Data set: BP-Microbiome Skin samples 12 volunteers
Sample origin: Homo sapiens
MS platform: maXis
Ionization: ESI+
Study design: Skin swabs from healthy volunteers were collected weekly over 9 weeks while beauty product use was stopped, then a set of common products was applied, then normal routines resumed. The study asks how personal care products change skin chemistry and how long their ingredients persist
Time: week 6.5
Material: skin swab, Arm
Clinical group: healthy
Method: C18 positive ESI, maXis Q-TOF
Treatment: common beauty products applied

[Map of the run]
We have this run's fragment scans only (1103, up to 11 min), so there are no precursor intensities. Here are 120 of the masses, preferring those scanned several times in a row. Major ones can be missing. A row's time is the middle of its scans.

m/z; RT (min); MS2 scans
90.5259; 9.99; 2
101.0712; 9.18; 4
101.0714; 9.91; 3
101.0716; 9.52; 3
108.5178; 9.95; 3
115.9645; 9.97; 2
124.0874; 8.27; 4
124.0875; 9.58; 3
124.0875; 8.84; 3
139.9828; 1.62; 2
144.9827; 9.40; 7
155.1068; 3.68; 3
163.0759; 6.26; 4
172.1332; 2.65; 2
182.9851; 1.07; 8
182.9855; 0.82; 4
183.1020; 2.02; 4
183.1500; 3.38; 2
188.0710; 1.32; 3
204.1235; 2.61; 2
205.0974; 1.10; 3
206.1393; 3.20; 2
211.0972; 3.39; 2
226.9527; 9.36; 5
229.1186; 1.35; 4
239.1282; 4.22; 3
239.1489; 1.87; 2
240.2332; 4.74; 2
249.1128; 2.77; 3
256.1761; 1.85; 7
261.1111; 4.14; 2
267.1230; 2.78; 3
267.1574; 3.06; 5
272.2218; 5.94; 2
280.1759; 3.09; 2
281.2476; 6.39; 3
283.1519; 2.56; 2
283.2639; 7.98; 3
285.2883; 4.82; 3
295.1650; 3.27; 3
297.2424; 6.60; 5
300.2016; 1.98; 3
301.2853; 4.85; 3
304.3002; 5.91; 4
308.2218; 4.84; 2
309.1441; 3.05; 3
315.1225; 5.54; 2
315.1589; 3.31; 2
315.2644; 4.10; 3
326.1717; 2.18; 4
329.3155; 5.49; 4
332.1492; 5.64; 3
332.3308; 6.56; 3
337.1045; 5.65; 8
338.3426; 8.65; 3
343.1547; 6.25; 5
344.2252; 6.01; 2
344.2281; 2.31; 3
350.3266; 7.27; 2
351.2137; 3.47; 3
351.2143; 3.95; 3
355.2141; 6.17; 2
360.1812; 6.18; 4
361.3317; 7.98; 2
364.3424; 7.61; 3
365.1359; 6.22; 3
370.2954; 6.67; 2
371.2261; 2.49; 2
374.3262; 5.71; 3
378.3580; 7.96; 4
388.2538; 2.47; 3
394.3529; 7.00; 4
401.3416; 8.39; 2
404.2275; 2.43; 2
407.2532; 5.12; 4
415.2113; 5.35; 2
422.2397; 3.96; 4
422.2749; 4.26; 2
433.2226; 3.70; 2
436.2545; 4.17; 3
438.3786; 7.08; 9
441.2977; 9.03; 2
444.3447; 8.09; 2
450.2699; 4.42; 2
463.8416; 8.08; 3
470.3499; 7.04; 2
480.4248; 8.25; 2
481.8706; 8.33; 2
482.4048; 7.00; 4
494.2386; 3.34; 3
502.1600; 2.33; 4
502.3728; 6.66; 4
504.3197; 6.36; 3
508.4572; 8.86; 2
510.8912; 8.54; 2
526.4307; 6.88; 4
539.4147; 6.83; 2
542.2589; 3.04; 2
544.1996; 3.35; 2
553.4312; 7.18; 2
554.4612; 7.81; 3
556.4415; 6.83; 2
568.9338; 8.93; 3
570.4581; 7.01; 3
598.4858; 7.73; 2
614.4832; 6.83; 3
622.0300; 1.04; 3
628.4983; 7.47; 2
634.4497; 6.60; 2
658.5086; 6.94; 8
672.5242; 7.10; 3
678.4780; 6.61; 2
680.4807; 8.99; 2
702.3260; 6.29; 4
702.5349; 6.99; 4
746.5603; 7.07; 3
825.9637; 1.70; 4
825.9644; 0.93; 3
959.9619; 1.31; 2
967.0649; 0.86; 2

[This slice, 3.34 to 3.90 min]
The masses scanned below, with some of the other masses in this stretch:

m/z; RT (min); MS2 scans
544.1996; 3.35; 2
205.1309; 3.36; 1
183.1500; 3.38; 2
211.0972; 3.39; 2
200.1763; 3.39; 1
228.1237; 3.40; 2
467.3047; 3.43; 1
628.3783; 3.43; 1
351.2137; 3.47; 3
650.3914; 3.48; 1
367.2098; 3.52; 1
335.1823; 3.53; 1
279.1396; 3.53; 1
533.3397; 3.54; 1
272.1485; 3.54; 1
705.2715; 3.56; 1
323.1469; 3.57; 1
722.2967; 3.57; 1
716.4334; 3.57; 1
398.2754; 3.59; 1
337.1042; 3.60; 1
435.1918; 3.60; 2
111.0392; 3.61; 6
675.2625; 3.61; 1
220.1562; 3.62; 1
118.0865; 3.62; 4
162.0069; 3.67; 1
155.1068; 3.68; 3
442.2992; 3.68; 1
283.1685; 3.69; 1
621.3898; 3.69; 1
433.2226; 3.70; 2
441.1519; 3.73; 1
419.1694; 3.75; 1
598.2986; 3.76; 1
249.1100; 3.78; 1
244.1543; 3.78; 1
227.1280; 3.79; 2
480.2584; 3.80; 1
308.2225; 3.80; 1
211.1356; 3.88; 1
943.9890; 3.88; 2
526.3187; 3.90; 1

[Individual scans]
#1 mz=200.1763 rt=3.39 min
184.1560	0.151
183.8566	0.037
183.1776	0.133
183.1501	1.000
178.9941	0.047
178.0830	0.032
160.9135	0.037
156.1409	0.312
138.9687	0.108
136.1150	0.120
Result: Composition C10H22N3O+; not identified further. This ion alone may not settle the call. (p = 0.91).
Peak formulas, by exact mass: 183.1501 = C10H19N2O+ loss of NH3

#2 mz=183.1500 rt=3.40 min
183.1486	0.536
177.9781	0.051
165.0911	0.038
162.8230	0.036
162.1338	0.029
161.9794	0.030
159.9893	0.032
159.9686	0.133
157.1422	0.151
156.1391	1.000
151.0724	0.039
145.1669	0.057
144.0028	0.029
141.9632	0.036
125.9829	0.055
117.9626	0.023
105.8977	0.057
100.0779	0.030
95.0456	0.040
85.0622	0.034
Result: Likely formula C10H18N2O ([M+H]+, ion C10H19N2O+). This scan alone may not settle the call. (p = 0.91).
Peak formulas, by exact mass: 183.1486 = C10H19N2O+ precursor | 156.1391 = C9H18NO+ loss of HCN

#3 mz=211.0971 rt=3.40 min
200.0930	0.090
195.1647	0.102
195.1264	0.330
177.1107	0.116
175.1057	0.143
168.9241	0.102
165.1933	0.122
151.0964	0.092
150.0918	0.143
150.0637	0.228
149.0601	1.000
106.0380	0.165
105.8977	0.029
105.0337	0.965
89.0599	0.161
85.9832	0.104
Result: Tentatively 2-(2-Hydroxyethoxy)ethyl benzoate, O=C(OCCOCCO)c1ccccc1 (C11H14O4, [M+H]+). (p = 0.58). Class: Benzene and substituted derivatives. This scan alone may not settle the call.
Ranked candidates for C11H14O4 [M+H]+: 2-(2-Hydroxyethoxy)ethyl benzoate, O=C(OCCOCCO)c1ccccc1 58% | not listed 42%
Peak formulas, by exact mass: 149.0601 = C9H9O2+ loss of C2H6O2 | 105.0337 = C7H5O+ | 89.0599 = C4H9O2+

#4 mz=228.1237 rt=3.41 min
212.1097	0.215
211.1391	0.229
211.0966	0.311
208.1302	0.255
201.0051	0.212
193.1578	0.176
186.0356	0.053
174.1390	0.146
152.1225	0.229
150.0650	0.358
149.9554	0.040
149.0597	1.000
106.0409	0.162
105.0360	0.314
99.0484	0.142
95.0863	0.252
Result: Comes out with scan 3, and together they fit one molecule, C11H14O4, as [M+H]+ there and [M+NH4]+ here. That would make the ion C11H18NO4+.

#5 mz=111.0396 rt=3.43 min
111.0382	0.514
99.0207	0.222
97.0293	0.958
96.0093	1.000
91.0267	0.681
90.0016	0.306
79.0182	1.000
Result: No confident formula. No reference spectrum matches.

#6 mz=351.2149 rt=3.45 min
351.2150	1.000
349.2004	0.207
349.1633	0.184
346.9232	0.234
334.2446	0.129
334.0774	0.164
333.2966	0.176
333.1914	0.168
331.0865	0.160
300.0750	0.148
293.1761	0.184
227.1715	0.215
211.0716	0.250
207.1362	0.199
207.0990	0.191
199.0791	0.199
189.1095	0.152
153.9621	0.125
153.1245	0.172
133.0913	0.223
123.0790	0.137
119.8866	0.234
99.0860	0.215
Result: Best ion formula, uncertain: C20H31O5+. This scan alone may not settle the call. Some main peaks are unassigned, so the spectrum may be mixed.

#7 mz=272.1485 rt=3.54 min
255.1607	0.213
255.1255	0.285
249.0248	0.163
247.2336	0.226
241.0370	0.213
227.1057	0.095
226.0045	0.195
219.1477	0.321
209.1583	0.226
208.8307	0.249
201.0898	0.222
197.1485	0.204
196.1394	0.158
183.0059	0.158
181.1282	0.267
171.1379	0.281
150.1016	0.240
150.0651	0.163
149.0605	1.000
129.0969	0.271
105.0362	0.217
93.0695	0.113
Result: Candidate ion formulas, none certain: C13H22NO5+, score 0.13. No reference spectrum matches.

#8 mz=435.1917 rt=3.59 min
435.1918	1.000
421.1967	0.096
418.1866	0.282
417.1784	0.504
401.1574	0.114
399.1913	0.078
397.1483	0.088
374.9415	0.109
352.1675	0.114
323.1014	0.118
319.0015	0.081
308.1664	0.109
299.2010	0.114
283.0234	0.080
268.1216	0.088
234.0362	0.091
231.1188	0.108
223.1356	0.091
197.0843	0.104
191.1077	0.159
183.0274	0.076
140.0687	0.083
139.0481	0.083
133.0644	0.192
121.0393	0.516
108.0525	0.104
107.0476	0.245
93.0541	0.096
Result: Precursor loses H2O to 417.1784. Low-mass fragments fit 93.0541 C3H9O3+. Candidate ion formulas, none certain: C17H31N4O7S+, score 0.14. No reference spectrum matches.

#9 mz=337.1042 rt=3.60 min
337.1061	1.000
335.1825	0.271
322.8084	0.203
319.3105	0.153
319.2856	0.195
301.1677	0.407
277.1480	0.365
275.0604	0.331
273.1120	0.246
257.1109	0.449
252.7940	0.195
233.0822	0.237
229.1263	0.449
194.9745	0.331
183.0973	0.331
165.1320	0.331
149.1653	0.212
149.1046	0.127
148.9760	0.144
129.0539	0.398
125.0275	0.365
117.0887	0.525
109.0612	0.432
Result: Best ion formula, uncertain: C18H18NaO5+. This ion alone may not settle the call. Some main peaks are unassigned, so the spectrum may be mixed.

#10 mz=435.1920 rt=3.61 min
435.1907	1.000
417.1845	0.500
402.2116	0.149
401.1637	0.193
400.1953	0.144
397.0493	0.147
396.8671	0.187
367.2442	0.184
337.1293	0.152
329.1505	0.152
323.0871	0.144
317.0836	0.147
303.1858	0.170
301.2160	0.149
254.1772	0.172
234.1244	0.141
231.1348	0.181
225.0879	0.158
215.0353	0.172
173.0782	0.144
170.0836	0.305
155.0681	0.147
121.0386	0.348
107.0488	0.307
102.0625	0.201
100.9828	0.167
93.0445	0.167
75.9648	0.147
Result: Candidate ion formulas, none certain: C20H32N2NaO5S+, score 0.16. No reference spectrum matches.

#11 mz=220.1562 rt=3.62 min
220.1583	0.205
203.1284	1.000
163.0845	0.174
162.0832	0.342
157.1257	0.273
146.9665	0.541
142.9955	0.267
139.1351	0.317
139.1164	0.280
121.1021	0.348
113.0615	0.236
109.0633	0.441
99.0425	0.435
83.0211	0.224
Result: Composition C10H22NO4+; not identified further. This scan alone may not settle the call. (p = 0.96).
Peak formulas, by exact mass: 203.1284 = C10H19O4+ loss of NH3 | 121.1021 = C9H13+ | 109.0633 = C7H9O+ | 99.0425 = C5H7O2+

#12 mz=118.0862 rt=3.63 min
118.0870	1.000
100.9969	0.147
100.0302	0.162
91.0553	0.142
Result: Best ion formula, uncertain: C5H12NO2+.

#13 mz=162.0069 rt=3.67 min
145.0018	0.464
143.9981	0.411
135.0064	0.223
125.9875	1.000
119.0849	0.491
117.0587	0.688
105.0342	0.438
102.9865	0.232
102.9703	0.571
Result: Likely inorganic or metal-containing ion. This scan alone may not settle the call. (p = 0.68)

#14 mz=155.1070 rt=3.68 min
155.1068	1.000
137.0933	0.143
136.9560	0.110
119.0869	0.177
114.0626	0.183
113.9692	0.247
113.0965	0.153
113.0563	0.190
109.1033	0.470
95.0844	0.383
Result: Likely formula C9H14O2 ([M+H]+, ion C9H15O2+).

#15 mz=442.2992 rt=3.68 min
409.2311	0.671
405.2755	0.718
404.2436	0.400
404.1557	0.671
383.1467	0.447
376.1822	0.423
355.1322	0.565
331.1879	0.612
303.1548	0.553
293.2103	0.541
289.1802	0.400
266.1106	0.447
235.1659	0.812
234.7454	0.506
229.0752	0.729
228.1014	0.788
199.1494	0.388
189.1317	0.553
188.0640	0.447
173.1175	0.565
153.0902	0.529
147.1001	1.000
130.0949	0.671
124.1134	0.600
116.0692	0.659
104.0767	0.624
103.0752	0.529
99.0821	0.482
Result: Low-mass fragments fit 124.1134 C8H14N+, 116.0692 C5H10NO2+. No confident formula. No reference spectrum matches.

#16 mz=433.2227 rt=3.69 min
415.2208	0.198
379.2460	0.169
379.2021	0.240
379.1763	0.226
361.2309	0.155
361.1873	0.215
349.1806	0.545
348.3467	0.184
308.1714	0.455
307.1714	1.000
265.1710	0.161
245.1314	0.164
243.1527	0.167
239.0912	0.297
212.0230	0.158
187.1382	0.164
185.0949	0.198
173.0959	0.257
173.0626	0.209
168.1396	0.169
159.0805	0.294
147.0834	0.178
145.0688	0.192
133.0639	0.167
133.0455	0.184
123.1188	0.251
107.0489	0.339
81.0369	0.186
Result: Best ion formula, uncertain: C24H33O7+. This scan alone may not settle the call. Some main peaks are unassigned, so the spectrum may be mixed.

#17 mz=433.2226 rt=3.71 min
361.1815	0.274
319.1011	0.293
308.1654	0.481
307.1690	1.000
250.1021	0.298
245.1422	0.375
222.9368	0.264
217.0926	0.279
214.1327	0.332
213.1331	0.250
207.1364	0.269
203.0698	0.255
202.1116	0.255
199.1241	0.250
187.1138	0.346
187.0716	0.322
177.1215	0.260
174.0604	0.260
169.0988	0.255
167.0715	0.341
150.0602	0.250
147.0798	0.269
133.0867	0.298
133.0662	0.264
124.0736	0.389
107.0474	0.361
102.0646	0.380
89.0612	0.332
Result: Best ion formula, uncertain: C24H33O7+. This scan alone may not settle the call. Some main peaks are unassigned, so the spectrum may be mixed.

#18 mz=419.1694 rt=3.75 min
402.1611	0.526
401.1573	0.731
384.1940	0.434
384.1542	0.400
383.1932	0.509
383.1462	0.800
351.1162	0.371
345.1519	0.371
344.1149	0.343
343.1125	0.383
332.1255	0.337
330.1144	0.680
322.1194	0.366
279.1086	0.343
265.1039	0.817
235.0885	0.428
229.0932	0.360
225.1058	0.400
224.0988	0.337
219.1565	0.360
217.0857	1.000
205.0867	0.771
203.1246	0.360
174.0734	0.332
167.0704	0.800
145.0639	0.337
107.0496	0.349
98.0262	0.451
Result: Tentatively syringaresinol, COc1cc(C2OCC3C(c4cc(OC)c(O)c(OC)c4)OCC23)cc(OC)c1O (C22H26O8, [M+H]+). Some main peaks are unassigned, so the spectrum may be mixed.

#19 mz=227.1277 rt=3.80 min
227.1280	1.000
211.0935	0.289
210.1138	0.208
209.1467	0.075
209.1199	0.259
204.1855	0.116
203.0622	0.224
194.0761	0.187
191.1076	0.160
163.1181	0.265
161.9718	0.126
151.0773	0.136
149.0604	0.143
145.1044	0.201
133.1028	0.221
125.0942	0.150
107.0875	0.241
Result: Composition C12H19O4+; not identified further. This scan alone may not settle the call. Some main peaks are unassigned, so the spectrum may be mixed.

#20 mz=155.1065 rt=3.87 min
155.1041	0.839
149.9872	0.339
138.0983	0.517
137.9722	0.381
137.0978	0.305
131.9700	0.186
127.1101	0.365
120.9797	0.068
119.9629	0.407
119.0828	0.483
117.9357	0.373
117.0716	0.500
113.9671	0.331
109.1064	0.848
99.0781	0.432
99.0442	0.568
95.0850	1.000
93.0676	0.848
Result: Precursor loses C4H8 to 99.0442, C2H4O2 to 95.0850. No confident formula. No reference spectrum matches.

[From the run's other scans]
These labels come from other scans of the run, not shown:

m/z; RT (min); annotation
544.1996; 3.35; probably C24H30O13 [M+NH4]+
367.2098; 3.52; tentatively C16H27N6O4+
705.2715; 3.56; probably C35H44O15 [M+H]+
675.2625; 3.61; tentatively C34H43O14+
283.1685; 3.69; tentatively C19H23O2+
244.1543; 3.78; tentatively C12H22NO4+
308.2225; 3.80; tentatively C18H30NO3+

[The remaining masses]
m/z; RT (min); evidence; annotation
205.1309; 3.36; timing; probably [M+Na]+ of the molecule that gives 183.1500 (C10H18N2O)
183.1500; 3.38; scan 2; probably C10H18N2O [M+H]+
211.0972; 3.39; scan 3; tentatively 2-(2-Hydroxyethoxy)ethyl benzoate, C11H14O4 [M+H]+, usually a lab contaminant
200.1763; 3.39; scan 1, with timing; probably [M+NH4]+ of the molecule that gives 183.1500 (C10H18N2O)
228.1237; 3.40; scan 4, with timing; probably [M+NH4]+ of the molecule that gives 211.0972 (tentatively 2-(2-Hydroxyethoxy)ethyl benzoate), usually a lab contaminant
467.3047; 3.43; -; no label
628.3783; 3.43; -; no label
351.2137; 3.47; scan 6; tentatively C20H31O5+ (the spectrum may be mixed)
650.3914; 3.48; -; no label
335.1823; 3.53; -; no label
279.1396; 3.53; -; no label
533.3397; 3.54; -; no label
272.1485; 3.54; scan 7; no label
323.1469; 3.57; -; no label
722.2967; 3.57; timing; probably [M+NH4]+ of the molecule that gives 705.2715 (C35H44O15)
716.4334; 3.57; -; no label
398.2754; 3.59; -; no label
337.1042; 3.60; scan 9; tentatively C18H18NaO5+ (the spectrum may be mixed)
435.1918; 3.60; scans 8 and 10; no label
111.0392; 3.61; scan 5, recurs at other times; no label (perhaps background, or a peak's tail)
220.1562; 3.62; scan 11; probably C10H22NO4+
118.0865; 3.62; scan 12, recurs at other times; tentatively C5H12NO2+ (perhaps background, or a peak's tail)
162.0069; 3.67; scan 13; probably an inorganic or metal-containing ion
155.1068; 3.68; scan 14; probably C9H14O2 [M+H]+
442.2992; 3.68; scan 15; no label
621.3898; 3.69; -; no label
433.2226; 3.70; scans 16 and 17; tentatively C24H33O7+ (the spectrum may be mixed)
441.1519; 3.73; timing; probably [M+Na]+ of the molecule that gives 419.1694 (tentatively syringaresinol)
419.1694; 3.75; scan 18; tentatively syringaresinol, C22H26O8 [M+H]+ (the spectrum may be mixed)
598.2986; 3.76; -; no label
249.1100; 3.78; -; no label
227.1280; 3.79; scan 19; probably C12H19O4+ (the spectrum may be mixed)
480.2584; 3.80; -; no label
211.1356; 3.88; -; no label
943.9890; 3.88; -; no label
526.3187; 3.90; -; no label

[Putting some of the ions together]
- At 3.38 min, 3 masses probably come from one molecule, C10H18N2O: 183.1500 [M+H]+, 205.1309 [M+Na]+ and 200.1763 [M+NH4]+.
- At 3.39 min, 2 masses probably come from one molecule, tentatively 2-(2-Hydroxyethoxy)ethyl benzoate (C11H14O4), usually a lab contaminant: 211.0972 [M+H]+ and 228.1237 [M+NH4]+.
- At 3.56 min, 2 masses probably come from one molecule, C35H44O15: 705.2715 [M+H]+ and 722.2967 [M+NH4]+.
- At 3.75 min, 2 masses probably come from one molecule, tentatively syringaresinol (C22H26O8): 419.1694 [M+H]+ and 441.1519 [M+Na]+.